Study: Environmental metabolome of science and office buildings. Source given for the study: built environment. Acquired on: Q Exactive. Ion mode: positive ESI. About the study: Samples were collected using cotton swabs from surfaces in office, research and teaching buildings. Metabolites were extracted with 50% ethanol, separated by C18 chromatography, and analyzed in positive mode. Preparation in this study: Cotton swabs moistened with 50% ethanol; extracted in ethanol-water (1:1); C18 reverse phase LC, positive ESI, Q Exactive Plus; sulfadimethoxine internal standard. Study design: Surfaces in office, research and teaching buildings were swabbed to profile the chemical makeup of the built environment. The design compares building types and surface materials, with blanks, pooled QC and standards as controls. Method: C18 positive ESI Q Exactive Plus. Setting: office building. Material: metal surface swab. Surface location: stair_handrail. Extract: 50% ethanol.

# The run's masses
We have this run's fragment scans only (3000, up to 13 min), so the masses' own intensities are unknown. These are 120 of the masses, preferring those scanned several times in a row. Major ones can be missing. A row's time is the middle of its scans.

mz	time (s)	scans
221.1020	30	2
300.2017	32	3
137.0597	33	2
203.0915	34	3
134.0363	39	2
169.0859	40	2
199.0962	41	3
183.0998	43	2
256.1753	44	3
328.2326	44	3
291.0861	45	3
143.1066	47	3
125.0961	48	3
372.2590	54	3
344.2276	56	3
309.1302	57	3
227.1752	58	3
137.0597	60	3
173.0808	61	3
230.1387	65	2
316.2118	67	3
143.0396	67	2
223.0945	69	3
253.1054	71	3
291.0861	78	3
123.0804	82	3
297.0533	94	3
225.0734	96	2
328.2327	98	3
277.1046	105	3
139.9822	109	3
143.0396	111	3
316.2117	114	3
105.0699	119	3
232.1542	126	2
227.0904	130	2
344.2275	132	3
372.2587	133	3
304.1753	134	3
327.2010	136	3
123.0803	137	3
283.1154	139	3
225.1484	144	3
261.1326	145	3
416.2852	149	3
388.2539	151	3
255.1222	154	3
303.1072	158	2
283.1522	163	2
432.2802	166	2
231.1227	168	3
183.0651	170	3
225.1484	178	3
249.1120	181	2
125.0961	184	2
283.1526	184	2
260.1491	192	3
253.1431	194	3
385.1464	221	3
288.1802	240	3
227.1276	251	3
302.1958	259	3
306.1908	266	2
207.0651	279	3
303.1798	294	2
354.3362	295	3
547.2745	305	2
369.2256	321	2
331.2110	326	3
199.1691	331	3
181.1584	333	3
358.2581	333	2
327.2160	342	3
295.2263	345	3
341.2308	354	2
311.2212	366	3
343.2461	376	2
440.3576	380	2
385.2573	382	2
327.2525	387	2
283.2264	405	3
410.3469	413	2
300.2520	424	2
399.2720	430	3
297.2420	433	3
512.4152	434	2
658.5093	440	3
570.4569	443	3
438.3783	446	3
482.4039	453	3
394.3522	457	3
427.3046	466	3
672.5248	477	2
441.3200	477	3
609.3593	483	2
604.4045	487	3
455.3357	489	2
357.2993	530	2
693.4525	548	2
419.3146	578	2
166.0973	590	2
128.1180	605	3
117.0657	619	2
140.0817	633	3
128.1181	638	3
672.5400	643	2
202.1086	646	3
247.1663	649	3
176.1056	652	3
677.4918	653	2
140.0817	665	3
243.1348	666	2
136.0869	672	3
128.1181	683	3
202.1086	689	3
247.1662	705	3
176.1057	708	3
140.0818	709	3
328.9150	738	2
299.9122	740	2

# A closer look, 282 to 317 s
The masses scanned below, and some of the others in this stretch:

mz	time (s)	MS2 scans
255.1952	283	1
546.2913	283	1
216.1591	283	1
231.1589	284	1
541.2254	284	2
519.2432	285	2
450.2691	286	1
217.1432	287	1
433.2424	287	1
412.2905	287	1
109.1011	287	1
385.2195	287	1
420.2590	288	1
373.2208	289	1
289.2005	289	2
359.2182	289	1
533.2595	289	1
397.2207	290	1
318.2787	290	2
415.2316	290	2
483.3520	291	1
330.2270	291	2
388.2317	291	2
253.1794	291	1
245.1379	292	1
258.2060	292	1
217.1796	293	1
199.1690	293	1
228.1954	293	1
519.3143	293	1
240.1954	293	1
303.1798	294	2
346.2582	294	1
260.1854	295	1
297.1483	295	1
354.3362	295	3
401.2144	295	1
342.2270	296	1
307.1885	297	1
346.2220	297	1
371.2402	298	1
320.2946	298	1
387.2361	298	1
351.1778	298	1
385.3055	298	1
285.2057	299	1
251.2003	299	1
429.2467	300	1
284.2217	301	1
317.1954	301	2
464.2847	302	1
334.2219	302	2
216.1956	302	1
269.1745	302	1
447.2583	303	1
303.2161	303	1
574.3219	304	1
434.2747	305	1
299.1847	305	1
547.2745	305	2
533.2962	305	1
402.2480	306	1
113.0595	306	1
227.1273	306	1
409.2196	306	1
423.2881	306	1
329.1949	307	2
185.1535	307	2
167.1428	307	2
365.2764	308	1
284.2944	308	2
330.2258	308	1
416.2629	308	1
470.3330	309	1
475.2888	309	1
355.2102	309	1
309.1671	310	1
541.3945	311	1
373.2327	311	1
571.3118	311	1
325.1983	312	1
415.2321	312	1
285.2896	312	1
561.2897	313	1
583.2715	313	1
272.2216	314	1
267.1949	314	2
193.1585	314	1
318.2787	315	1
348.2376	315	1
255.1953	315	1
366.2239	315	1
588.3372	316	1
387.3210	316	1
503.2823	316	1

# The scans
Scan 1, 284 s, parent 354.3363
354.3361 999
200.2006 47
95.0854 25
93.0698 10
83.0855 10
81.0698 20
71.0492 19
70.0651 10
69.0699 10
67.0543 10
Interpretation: Best ion formula, uncertain: C22H44NO2+.
Peak formulas, by exact mass: 354.3361 C22H44NO2+ precursor; 200.2006 C12H26NO+; 95.0854 C7H11+; 93.0698 C7H9+; 83.0855 C6H11+; 81.0698 C6H9+; 71.0492 C4H7O+; 70.0651 C4H8N+; 69.0699 C5H9+; 67.0543 C5H7+

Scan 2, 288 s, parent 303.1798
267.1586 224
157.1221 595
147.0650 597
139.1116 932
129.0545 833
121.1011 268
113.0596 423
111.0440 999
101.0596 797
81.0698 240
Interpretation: The ion is C15H27O6+.
Peak formulas, by exact mass: 267.1586 C15H23O4+ (2 H2O lost); 157.1221 C9H17O2+; 147.0650 C6H11O4+; 139.1116 C9H15O+; 129.0545 C6H9O3+; 121.1011 C9H13+; 113.0596 C6H9O2+; 111.0440 C6H7O2+; 101.0596 C5H9O2+; 81.0698 C6H9+

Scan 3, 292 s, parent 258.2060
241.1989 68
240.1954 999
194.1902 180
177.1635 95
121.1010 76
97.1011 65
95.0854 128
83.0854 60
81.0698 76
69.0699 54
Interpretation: Ion C14H28NO3+, likely [M+H]+ of C14H27NO3; structure open. Class: Fatty Acyls.
Peak formulas, by exact mass: 240.1954 C14H26NO2+ (H2O lost); 194.1902 C13H24N+ (CH2O2 + H2O lost); 177.1635 C13H21+; 121.1010 C9H13+; 97.1011 C7H13+; 95.0854 C7H11+; 83.0854 C6H11+; 81.0698 C6H9+; 69.0699 C5H9+
Structure candidates for C14H27NO3 [M+H]+, most likely first: 14-amino-14-oxotetradecanoic acid, NC(=O)CCCCCCCCCCCCC(=O)O (in silico) (0.12); 14-amino-7-oxotetradecanoic acid, NCCCCCCCC(=O)CCCCCC(=O)O (0.06); not listed (0.82)

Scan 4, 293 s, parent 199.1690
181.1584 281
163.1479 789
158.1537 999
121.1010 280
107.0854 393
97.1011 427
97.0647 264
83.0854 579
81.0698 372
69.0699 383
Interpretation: [M+H]+ of 5-Dodecanolide (C12H22O2); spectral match. CCCCCCCC1CCCC(=O)O1.
Peak formulas, by exact mass: 181.1584 C12H21O+ (H2O lost); 163.1479 C12H19+ (2 H2O lost); 121.1010 C9H13+; 107.0854 C8H11+; 97.1011 C7H13+; 97.0647 C6H9O+; 83.0854 C6H11+; 81.0698 C6H9+; 69.0699 C5H9+

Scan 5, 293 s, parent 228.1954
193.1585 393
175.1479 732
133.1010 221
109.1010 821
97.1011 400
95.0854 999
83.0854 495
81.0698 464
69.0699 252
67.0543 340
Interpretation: The ion is C13H26NO2+. Class: Fatty Acyls.
Peak formulas, by exact mass: 193.1585 C13H21O+ (H2O + NH3 lost); 175.1479 C13H19+ (2 H2O + NH3 lost); 133.1010 C10H13+; 109.1010 C8H13+; 97.1011 C7H13+; 95.0854 C7H11+; 83.0854 C6H11+; 81.0698 C6H9+; 69.0699 C5H9+; 67.0543 C5H7+

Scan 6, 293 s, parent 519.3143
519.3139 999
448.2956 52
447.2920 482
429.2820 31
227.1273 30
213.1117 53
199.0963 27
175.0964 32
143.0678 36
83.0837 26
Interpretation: Ion C24H48NaO10+, likely [M+Na]+ of C24H48O10; structure open. Class: Carboxylic acids and derivatives. A better scan would help confirm this.
Peak formulas, by exact mass: 519.3139 C24H48NaO10+ precursor; 447.2920 C21H44NaO8+ (C3H4O2 lost); 429.2820 C21H42NaO7+ (C3H6O3 lost); 227.1273 C12H19O4+; 213.1117 C11H17O4+; 199.0963 C10H15O4+; 175.0964 C8H15O4+; 143.0678 C5H12NaO3+
Structure candidates for C24H48O10 [M+Na]+, most likely first: CCCCCCCOCCOCCOCCOCCOCCOCCOCCOCCC(=O)O (0.32); CC(O)COC(C)COC(C)COC(C)COC(C)COC(C)COC(C)COCCC(=O)O (0.05); not listed (0.63)

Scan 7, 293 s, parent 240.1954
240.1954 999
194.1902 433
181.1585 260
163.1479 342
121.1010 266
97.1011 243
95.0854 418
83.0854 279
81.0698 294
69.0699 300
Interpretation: Elutes with scan 3, and the two masses fit one molecule, C14H27NO3, as [M+H]+ there and [M+H-H2O]+ here. That would make the ion C14H26NO2+.
Peak formulas, by exact mass: 240.1954 C14H26NO2+ precursor; 194.1902 C13H24N+ (CH2O2 lost); 181.1585 C12H21O+ (C2H5NO lost); 163.1479 C12H19+ (C2H7NO2 lost); 121.1010 C9H13+; 97.1011 C7H13+; 95.0854 C7H11+; 83.0854 C6H11+; 81.0698 C6H9+; 69.0699 C5H9+

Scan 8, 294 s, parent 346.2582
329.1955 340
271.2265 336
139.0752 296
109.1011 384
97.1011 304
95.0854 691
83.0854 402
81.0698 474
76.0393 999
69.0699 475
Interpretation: Ion C18H36NO5+, likely [M+H]+ of C18H35NO5; structure open. Class: Carboxylic acids and derivatives.
Peak formulas, by exact mass: 271.2265 C16H31O3+ (C2H5NO2 lost); 139.0752 C8H11O2+; 109.1011 C8H13+; 97.1011 C7H13+; 95.0854 C7H11+; 83.0854 C6H11+; 81.0698 C6H9+; 76.0393 C2H6NO2+; 69.0699 C5H9+

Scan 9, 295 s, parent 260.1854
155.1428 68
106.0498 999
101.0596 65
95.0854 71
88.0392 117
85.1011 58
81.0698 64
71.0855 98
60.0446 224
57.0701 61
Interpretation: Level 2: Ser-C10:0 | C13H25NO4 | [M+H]+ | CCCCCCCCCC(=O)NC(CO)C(=O)O.
Peak formulas, by exact mass: 155.1428 C10H19O+; 106.0498 C3H8NO3+; 95.0854 C7H11+; 88.0392 C3H6NO2+; 85.1011 C6H13+; 81.0698 C6H9+; 71.0855 C5H11+; 60.0446 C2H6NO+; 57.0701 C4H9+

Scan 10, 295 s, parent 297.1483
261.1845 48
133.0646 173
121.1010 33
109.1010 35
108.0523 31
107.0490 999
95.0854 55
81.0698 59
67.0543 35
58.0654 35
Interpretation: Level 3: related to the [M+H]+ ion of 1,7-bis(4-hydroxyphenyl)heptan-3-one, O=C(CCCCc1ccc(O)cc1)CCc1ccc(O)cc1, with -H2 (-2.0157 Da). Formula C19H20O3, [M+H]+. Treat the relationship as a lead only.
Peak formulas, by exact mass: 133.0646 C9H9O+; 121.1010 C9H13+; 109.1010 C8H13+; 107.0490 C7H7O+; 95.0854 C7H11+; 81.0698 C6H9+; 67.0543 C5H7+

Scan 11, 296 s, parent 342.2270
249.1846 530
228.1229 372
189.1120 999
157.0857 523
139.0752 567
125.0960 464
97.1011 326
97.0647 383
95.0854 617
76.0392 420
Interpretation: The ion is C18H32NO5+.
Peak formulas, by exact mass: 249.1846 C16H25O2+ (C2H7NO3 lost); 228.1229 C11H18NO4+; 189.1120 C9H17O4+; 157.0857 C8H13O3+; 139.0752 C8H11O2+; 125.0960 C8H13O+; 97.1011 C7H13+; 97.0647 C6H9O+; 95.0854 C7H11+; 76.0392 C2H6NO2+

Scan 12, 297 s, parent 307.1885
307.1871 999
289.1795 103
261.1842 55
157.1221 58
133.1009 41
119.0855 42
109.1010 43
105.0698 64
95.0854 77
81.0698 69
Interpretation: Best ion formula, uncertain: C16H28NaO4+. Another ion of the same compound would help confirm this.
Peak formulas, by exact mass: 307.1871 C16H28NaO4+ precursor; 157.1221 C9H17O2+; 133.1009 C10H13+; 119.0855 C9H11+; 109.1010 C8H13+; 105.0698 C8H9+; 95.0854 C7H11+; 81.0698 C6H9+

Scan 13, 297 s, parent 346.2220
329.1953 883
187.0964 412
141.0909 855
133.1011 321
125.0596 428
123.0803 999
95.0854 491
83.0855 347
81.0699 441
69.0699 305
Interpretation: The ion is C17H32NO6+.
Peak formulas, by exact mass: 329.1953 C17H29O6+ (NH3 lost); 187.0964 C9H15O4+; 141.0909 C8H13O2+; 133.1011 C10H13+; 125.0596 C7H9O2+; 123.0803 C8H11O+; 95.0854 C7H11+; 83.0855 C6H11+; 81.0699 C6H9+; 69.0699 C5H9+

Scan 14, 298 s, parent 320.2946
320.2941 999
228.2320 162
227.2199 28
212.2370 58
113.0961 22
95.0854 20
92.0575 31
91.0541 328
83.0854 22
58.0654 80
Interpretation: Ion C21H38NO+, likely [M]+ of C21H38NO; structure open. Class: Benzene and substituted derivatives.
Peak formulas, by exact mass: 320.2941 C21H38NO+ precursor; 228.2320 C14H30NO+ (C7H8 lost); 212.2370 C14H30N+; 113.0961 C7H13O+; 95.0854 C7H11+; 91.0541 C7H7+; 83.0854 C6H11+; 58.0654 C3H8N+

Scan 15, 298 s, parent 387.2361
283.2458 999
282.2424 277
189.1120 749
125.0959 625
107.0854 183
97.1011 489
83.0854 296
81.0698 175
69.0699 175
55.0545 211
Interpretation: Small ions: 125.0959 C8H13O+, 107.0854 C8H11+, 97.1011 C7H13+, 83.0854 C6H11+, 81.0698 C6H9+, 69.0699 C5H9+, 55.0545 C4H7+. No formula scored well. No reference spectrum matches.

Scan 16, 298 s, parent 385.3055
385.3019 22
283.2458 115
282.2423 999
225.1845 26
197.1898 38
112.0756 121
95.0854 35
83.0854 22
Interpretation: Ion C21H41N2O4+, likely [M+H]+ of C21H40N2O4; structure open. Class: Carboxylic acids and derivatives.
Peak formulas, by exact mass: 385.3019 C21H41N2O4+ precursor; 282.2423 C17H32NO2+; 112.0756 C6H10NO+

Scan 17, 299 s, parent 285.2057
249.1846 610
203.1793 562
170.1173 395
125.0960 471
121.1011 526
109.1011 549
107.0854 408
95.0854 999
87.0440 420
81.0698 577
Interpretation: The ion is C16H29O4+.
Peak formulas, by exact mass: 249.1846 C16H25O2+ (2 H2O lost); 203.1793 C15H23+; 125.0960 C8H13O+; 121.1011 C9H13+; 109.1011 C8H13+; 107.0854 C8H11+; 95.0854 C7H11+; 87.0440 C4H7O2+; 81.0698 C6H9+

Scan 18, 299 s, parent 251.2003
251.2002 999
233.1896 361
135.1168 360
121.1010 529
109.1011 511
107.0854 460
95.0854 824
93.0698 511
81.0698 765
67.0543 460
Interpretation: The ion is C16H27O2+.
Peak formulas, by exact mass: 251.2002 C16H27O2+ precursor; 233.1896 C16H25O+ (H2O lost); 135.1168 C10H15+; 121.1010 C9H13+; 109.1011 C8H13+; 107.0854 C8H11+; 95.0854 C7H11+; 93.0698 C7H9+; 81.0698 C6H9+; 67.0543 C5H7+

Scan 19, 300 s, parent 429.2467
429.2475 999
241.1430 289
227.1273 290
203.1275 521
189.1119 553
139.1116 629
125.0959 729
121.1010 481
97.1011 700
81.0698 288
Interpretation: The ion is C22H37O8+.
Peak formulas, by exact mass: 429.2475 C22H37O8+ precursor; 241.1430 C13H21O4+; 227.1273 C12H19O4+; 203.1275 C10H19O4+; 189.1119 C9H17O4+; 139.1116 C9H15O+; 125.0959 C8H13O+; 121.1010 C9H13+; 97.1011 C7H13+; 81.0698 C6H9+

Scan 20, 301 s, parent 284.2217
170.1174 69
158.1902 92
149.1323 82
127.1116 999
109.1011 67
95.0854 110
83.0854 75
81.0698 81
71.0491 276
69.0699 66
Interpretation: The ion is C16H30NO3+.
Peak formulas, by exact mass: 170.1174 C9H16NO2+; 158.1902 C10H24N+; 149.1323 C11H17+; 127.1116 C8H15O+; 109.1011 C8H13+; 95.0854 C7H11+; 83.0854 C6H11+; 81.0698 C6H9+; 71.0491 C4H7O+; 69.0699 C5H9+

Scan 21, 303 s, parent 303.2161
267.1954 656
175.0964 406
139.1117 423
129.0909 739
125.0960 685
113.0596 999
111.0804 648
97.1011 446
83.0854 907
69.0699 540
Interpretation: Ion C16H31O5+, likely [M+H]+ of C16H30O5; structure open.
Peak formulas, by exact mass: 267.1954 C16H27O3+ (2 H2O lost); 175.0964 C8H15O4+; 139.1117 C9H15O+; 129.0909 C7H13O2+; 125.0960 C8H13O+; 113.0596 C6H9O2+; 111.0804 C7H11O+; 97.1011 C7H13+; 83.0854 C6H11+; 69.0699 C5H9+

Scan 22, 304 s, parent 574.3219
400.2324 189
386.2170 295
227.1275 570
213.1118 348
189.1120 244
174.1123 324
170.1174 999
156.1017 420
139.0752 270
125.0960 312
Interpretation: Ion C28H48NO11+, likely [M+H]+ of C28H47NO11; structure open. Class: Glycerolipids.
Peak formulas, by exact mass: 400.2324 C20H34NO7+; 386.2170 C19H32NO7+; 227.1275 C12H19O4+; 213.1118 C11H17O4+; 189.1120 C9H17O4+; 174.1123 C8H16NO3+; 170.1174 C9H16NO2+; 156.1017 C8H14NO2+; 139.0752 C8H11O2+; 125.0960 C8H13O+

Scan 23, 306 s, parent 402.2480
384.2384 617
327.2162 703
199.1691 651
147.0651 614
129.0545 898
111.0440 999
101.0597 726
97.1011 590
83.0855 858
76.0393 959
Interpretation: Ion C20H36NO7+, likely [M+H]+ of C20H35NO7; structure open. Class: Carboxylic acids and derivatives.
Peak formulas, by exact mass: 384.2384 C20H34NO6+ (H2O lost); 327.2162 C18H31O5+ (C2H5NO2 lost); 199.1691 C12H23O2+; 147.0651 C6H11O4+; 129.0545 C6H9O3+; 111.0440 C6H7O2+; 101.0597 C5H9O2+; 97.1011 C7H13+; 83.0855 C6H11+; 76.0393 C2H6NO2+
Structure candidates for C20H35NO7 [M+H]+, most likely first: O=C(O)CCCCC(=O)OCCCCCCCCCCCC(=O)NCC(=O)O (in silico) (0.18); not listed (0.82)

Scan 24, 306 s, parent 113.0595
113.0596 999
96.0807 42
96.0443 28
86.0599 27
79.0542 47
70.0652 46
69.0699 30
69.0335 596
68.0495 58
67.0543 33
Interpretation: The ion is C6H9O2+.
Peak formulas, by exact mass: 113.0596 C6H9O2+ precursor; 69.0699 C5H9+ (CO2 lost); 69.0335 C4H5O+ (C2H4O lost); 67.0543 C5H7+ (CH2O2 lost)
Structure candidates for C6H10O3 [M+H-H2O]+, most likely first: (Hydroxyethyl)methacrylate, C=C(C)C(=O)OCCO (0.39); not listed (0.61)

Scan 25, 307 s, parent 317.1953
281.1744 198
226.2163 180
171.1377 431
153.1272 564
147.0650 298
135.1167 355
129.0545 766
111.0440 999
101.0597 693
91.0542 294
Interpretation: The ion is C16H29O6+.
Peak formulas, by exact mass: 281.1744 C16H25O4+ (2 H2O lost); 171.1377 C10H19O2+; 153.1272 C10H17O+; 147.0650 C6H11O4+; 135.1167 C10H15+; 129.0545 C6H9O3+; 111.0440 C6H7O2+; 101.0597 C5H9O2+; 91.0542 C7H7+

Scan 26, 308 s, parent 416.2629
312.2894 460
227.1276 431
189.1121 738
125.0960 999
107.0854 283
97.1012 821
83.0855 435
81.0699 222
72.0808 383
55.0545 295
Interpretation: Best ion formula, uncertain: C21H38NO7+. A better scan would help confirm this.
Peak formulas, by exact mass: 227.1276 C12H19O4+; 189.1121 C9H17O4+; 125.0960 C8H13O+; 107.0854 C8H11+; 97.1012 C7H13+; 83.0855 C6H11+; 81.0699 C6H9+; 72.0808 C4H10N+; 55.0545 C4H7+

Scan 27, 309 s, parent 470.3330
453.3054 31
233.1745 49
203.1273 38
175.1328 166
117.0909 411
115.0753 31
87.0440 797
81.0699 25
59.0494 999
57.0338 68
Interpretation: Best ion formula, uncertain: C22H48NO9+.
Peak formulas, by exact mass: 233.1745 C12H25O4+; 175.1328 C9H19O3+; 117.0909 C6H13O2+; 87.0440 C4H7O2+; 59.0494 C3H7O+; 57.0338 C3H5O+

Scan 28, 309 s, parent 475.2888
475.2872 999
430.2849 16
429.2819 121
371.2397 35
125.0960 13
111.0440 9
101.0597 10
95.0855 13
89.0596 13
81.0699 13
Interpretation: Best ion formula, uncertain: C22H44NaO9+. Another ion of the same compound would help confirm this.
Peak formulas, by exact mass: 475.2872 C22H44NaO9+ precursor; 429.2819 C21H42NaO7+ (CH2O2 lost); 371.2397 C18H36NaO6+; 125.0960 C8H13O+; 111.0440 C6H7O2+; 101.0597 C5H9O2+; 95.0855 C7H11+; 89.0596 C4H9O2+; 81.0699 C6H9+

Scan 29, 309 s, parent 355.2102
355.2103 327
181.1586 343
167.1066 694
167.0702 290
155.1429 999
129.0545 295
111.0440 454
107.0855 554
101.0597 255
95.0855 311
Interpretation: Ion C19H31O6+, likely [M+H]+ of C19H30O6; structure open. A better scan would help confirm this.
Peak formulas, by exact mass: 355.2103 C19H31O6+ precursor; 181.1586 C12H21O+; 167.1066 C10H15O2+; 167.0702 C9H11O3+; 155.1429 C10H19O+; 129.0545 C6H9O3+; 111.0440 C6H7O2+; 107.0855 C8H11+; 101.0597 C5H9O2+; 95.0855 C7H11+

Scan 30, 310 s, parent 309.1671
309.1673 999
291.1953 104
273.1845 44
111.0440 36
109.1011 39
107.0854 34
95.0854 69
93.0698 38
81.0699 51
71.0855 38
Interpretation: The ion is C15H26NaO5+. Another ion of the same compound would help confirm this.
Peak formulas, by exact mass: 309.1673 C15H26NaO5+ precursor; 111.0440 C6H7O2+; 109.1011 C8H13+; 107.0854 C8H11+; 95.0854 C7H11+; 93.0698 C7H9+; 81.0699 C6H9+; 71.0855 C5H11+

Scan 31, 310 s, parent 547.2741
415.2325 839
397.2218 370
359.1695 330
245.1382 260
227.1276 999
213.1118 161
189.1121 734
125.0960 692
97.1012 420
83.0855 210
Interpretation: Ion C26H43O12+, likely [M+H]+ of C26H42O12; structure open. Class: Carboxylic acids and derivatives. A better scan would help confirm this.
Peak formulas, by exact mass: 415.2325 C21H35O8+; 397.2218 C21H33O7+; 359.1695 C17H27O8+; 245.1382 C12H21O5+; 227.1276 C12H19O4+; 213.1118 C11H17O4+; 189.1121 C9H17O4+; 125.0960 C8H13O+; 97.1012 C7H13+; 83.0855 C6H11+
Structure candidates for C26H42O12 [M+H]+, most likely first: O=C(O)CCCCC(=O)OCCCCOC(=O)CCCCC(=O)OCCCCOC(=O)CCCCC(=O)O (in silico) (0.12); not listed (0.88)

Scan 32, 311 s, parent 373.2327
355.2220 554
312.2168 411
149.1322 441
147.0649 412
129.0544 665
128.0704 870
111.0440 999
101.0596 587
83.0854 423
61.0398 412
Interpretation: Best ion formula, uncertain: C18H33N2O6+.
Peak formulas, by exact mass: 355.2220 C18H31N2O5+ (H2O lost); 312.2168 C17H30NO4+ (CH3NO2 lost); 149.1322 C11H17+; 147.0649 C6H11O4+; 129.0544 C6H9O3+; 128.0704 C6H10NO2+; 111.0440 C6H7O2+; 101.0596 C5H9O2+; 83.0854 C6H11+

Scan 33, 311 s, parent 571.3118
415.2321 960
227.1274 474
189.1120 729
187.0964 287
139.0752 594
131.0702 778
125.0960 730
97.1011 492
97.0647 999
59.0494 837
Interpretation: Ion C29H47O11+, likely [M+H]+ of C29H46O11; structure open.
Peak formulas, by exact mass: 415.2321 C21H35O8+; 227.1274 C12H19O4+; 189.1120 C9H17O4+; 187.0964 C9H15O4+; 139.0752 C8H11O2+; 131.0702 C6H11O3+; 125.0960 C8H13O+; 97.1011 C7H13+; 97.0647 C6H9O+; 59.0494 C3H7O+

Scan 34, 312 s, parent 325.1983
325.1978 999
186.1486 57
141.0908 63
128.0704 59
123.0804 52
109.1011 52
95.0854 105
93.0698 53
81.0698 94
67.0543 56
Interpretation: Ion C16H30NaO5+, likely [M+Na]+ of C16H30O5; structure open. Another ion of the same compound would help confirm this.
Peak formulas, by exact mass: 325.1978 C16H30NaO5+ precursor; 141.0908 C8H13O2+; 123.0804 C8H11O+; 109.1011 C8H13+; 95.0854 C7H11+; 93.0698 C7H9+; 81.0698 C6H9+; 67.0543 C5H7+

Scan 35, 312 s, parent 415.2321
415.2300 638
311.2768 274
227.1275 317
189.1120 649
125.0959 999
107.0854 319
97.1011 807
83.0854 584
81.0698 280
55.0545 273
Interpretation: The ion is C21H35O8+.
Peak formulas, by exact mass: 415.2300 C21H35O8+ precursor; 227.1275 C12H19O4+; 189.1120 C9H17O4+; 125.0959 C8H13O+; 107.0854 C8H11+; 97.1011 C7H13+; 83.0854 C6H11+; 81.0698 C6H9+; 55.0545 C4H7+

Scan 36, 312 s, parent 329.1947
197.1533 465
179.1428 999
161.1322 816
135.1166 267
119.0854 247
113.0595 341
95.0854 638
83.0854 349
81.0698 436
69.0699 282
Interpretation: Best ion formula, uncertain: C17H29O6+. A better scan would help confirm this.
Peak formulas, by exact mass: 197.1533 C12H21O2+; 179.1428 C12H19O+; 161.1322 C12H17+; 135.1166 C10H15+; 119.0854 C9H11+; 113.0595 C6H9O2+; 95.0854 C7H11+; 83.0854 C6H11+; 81.0698 C6H9+; 69.0699 C5H9+

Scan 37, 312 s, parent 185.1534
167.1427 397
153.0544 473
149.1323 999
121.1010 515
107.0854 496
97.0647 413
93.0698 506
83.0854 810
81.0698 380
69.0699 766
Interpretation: The ion is C11H21O2+.
Peak formulas, by exact mass: 167.1427 C11H19O+ (H2O lost); 149.1323 C11H17+ (2 H2O lost); 121.1010 C9H13+; 107.0854 C8H11+; 97.0647 C6H9O+ (C5H12O lost); 93.0698 C7H9+; 83.0854 C6H11+; 81.0698 C6H9+; 69.0699 C5H9+

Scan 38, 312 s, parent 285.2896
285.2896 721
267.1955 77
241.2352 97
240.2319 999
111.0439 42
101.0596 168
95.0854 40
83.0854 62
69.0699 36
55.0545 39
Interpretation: Ion C17H37N2O+, likely [M+H]+ of C17H36N2O; structure open.
Peak formulas, by exact mass: 285.2896 C17H37N2O+ precursor; 240.2319 C15H30NO+ (C2H7N lost); 83.0854 C6H11+
Structure candidates for C17H36N2O [M+H]+, most likely first: N-[3-(Dimethylamino)propyl]dodecanamide, CCCCCCCCCCCC(=O)NCCCN(C)C (0.14); N-[2-(dimethylamino)ethyl]tridecanamide, CCCCCCCCCCCCC(=O)NCCN(C)C (0.12); N-[3-(ethylamino)propyl]dodecanamide, CCCCCCCCCCCC(=O)NCCCNCC (0.07); not listed (0.67)

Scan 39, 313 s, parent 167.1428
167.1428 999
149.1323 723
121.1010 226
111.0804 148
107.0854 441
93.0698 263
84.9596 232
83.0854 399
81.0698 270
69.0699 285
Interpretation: The ion is C11H19O+.
Peak formulas, by exact mass: 167.1428 C11H19O+ precursor; 149.1323 C11H17+ (H2O lost); 121.1010 C9H13+ (C2H6O lost); 111.0804 C7H11O+ (C4H8 lost); 107.0854 C8H11+ (C3H8O lost); 93.0698 C7H9+ (C4H10O lost); 83.0854 C6H11+ (C5H8O lost); 81.0698 C6H9+ (C5H10O lost); 69.0699 C5H9+ (C6H10O lost)

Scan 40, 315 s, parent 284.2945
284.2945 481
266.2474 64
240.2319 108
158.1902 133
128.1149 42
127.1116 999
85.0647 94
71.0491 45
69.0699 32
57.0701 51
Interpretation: Ion C18H38NO+, likely [M+H]+ of C18H37NO; structure open.
Peak formulas, by exact mass: 284.2945 C18H38NO+ precursor; 240.2319 C15H30NO+ (C3H8 lost); 158.1902 C10H24N+; 127.1116 C8H15O+; 85.0647 C5H9O+; 71.0491 C4H7O+; 57.0701 C4H9+

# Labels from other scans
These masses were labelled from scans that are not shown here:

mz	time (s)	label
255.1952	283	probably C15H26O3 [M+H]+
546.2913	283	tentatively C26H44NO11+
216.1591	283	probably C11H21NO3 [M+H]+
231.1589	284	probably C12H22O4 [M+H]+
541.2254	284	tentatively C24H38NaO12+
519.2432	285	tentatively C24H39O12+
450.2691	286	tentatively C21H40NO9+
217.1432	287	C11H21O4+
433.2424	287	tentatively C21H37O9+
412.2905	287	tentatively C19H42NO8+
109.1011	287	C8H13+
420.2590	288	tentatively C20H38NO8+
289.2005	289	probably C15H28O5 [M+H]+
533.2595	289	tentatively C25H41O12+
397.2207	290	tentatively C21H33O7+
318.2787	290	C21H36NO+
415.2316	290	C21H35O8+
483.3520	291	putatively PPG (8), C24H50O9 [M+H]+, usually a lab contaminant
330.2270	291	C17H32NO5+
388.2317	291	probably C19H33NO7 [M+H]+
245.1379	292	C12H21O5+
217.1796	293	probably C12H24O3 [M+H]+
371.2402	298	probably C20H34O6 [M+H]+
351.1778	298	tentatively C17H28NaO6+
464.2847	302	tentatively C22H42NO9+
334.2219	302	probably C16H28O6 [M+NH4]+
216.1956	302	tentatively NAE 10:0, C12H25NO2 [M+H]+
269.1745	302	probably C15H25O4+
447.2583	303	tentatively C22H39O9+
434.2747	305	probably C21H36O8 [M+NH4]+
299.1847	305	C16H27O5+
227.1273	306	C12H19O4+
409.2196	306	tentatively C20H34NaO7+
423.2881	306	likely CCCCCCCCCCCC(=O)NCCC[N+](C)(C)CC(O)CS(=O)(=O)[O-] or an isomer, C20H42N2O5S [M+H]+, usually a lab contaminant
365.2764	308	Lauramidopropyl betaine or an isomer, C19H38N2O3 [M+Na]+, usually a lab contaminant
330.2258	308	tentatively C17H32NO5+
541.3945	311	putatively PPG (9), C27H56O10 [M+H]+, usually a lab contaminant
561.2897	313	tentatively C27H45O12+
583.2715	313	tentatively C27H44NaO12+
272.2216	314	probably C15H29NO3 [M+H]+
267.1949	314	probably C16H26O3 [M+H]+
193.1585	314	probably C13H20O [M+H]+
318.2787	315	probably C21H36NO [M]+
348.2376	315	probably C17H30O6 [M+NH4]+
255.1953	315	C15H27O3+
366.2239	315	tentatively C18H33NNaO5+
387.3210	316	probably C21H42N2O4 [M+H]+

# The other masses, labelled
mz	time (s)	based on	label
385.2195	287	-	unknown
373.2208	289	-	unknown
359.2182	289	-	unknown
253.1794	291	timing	probably [M+H-2H2O]+ of the molecule that gives 289.2005 (C15H28O5)
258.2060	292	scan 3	probably C14H27NO3 [M+H]+
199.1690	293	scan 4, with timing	putatively 5-Dodecanolide, C12H22O2 [M+H]+, though it may just be [M+H-H2O]+ of the molecule that gives 217.1796 (C12H24O3)
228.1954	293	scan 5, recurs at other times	C13H26NO2+ (perhaps background, or a peak's tail)
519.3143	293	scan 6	probably C24H48O10 [M+Na]+
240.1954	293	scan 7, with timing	probably [M+H-H2O]+ of the molecule that gives 258.2060 (C14H27NO3)
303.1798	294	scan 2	C15H27O6+
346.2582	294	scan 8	probably C18H35NO5 [M+H]+
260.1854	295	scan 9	putatively Ser-C10:0, C13H25NO4 [M+H]+
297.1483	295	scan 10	probably C19H20O3 [M+H]+
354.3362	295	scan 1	tentatively C22H44NO2+
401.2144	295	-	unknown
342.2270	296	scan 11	C18H32NO5+
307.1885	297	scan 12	tentatively C16H28NaO4+
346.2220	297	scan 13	C17H32NO6+
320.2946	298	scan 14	probably C21H38NO [M]+
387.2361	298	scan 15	unknown
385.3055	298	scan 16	probably C21H40N2O4 [M+H]+
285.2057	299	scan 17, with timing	probably [M+H-H2O]+ of the molecule that gives 303.2161 (C16H30O5)
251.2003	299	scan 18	C16H27O2+
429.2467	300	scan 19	C22H37O8+
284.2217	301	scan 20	C16H30NO3+
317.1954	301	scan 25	C16H29O6+
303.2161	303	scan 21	probably C16H30O5 [M+H]+
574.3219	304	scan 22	probably C28H47NO11 [M+H]+
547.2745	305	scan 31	probably C26H42O12 [M+H]+
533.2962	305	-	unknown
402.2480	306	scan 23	probably C20H35NO7 [M+H]+
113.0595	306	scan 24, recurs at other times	C6H9O2+ (perhaps background, or a peak's tail)
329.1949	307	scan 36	tentatively C17H29O6+
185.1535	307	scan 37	C11H21O2+
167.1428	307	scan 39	C11H19O+
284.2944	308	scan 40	probably C18H37NO [M+H]+
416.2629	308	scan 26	tentatively C21H38NO7+
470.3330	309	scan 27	tentatively C22H48NO9+
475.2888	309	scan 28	tentatively C22H44NaO9+
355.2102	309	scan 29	probably C19H30O6 [M+H]+
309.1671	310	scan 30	probably C15H26NaO5+
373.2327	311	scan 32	tentatively C18H33N2O6+
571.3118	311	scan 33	probably C29H46O11 [M+H]+
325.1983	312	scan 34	probably C16H30O5 [M+Na]+
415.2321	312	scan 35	C21H35O8+
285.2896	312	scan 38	probably C17H36N2O [M+H]+
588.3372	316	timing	probably [M+NH4]+ of the molecule that gives 571.3118 (C29H46O11)
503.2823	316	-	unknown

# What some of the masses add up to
- At 289 s, 2 masses probably come from one molecule, C15H28O5: 289.2005 [M+H]+ and 253.1794 [M+H-2H2O]+.
- At 292 s, 2 masses probably come from one molecule, C14H27NO3: 258.2060 [M+H]+ and 240.1954 [M+H-H2O]+.
- At 303 s, 2 masses probably come from one molecule, C16H30O5: 303.2161 [M+H]+ and 285.2057 [M+H-H2O]+.
- At 311 s, 2 masses probably come from one molecule, C29H46O11: 571.3118 [M+H]+ and 588.3372 [M+NH4]+.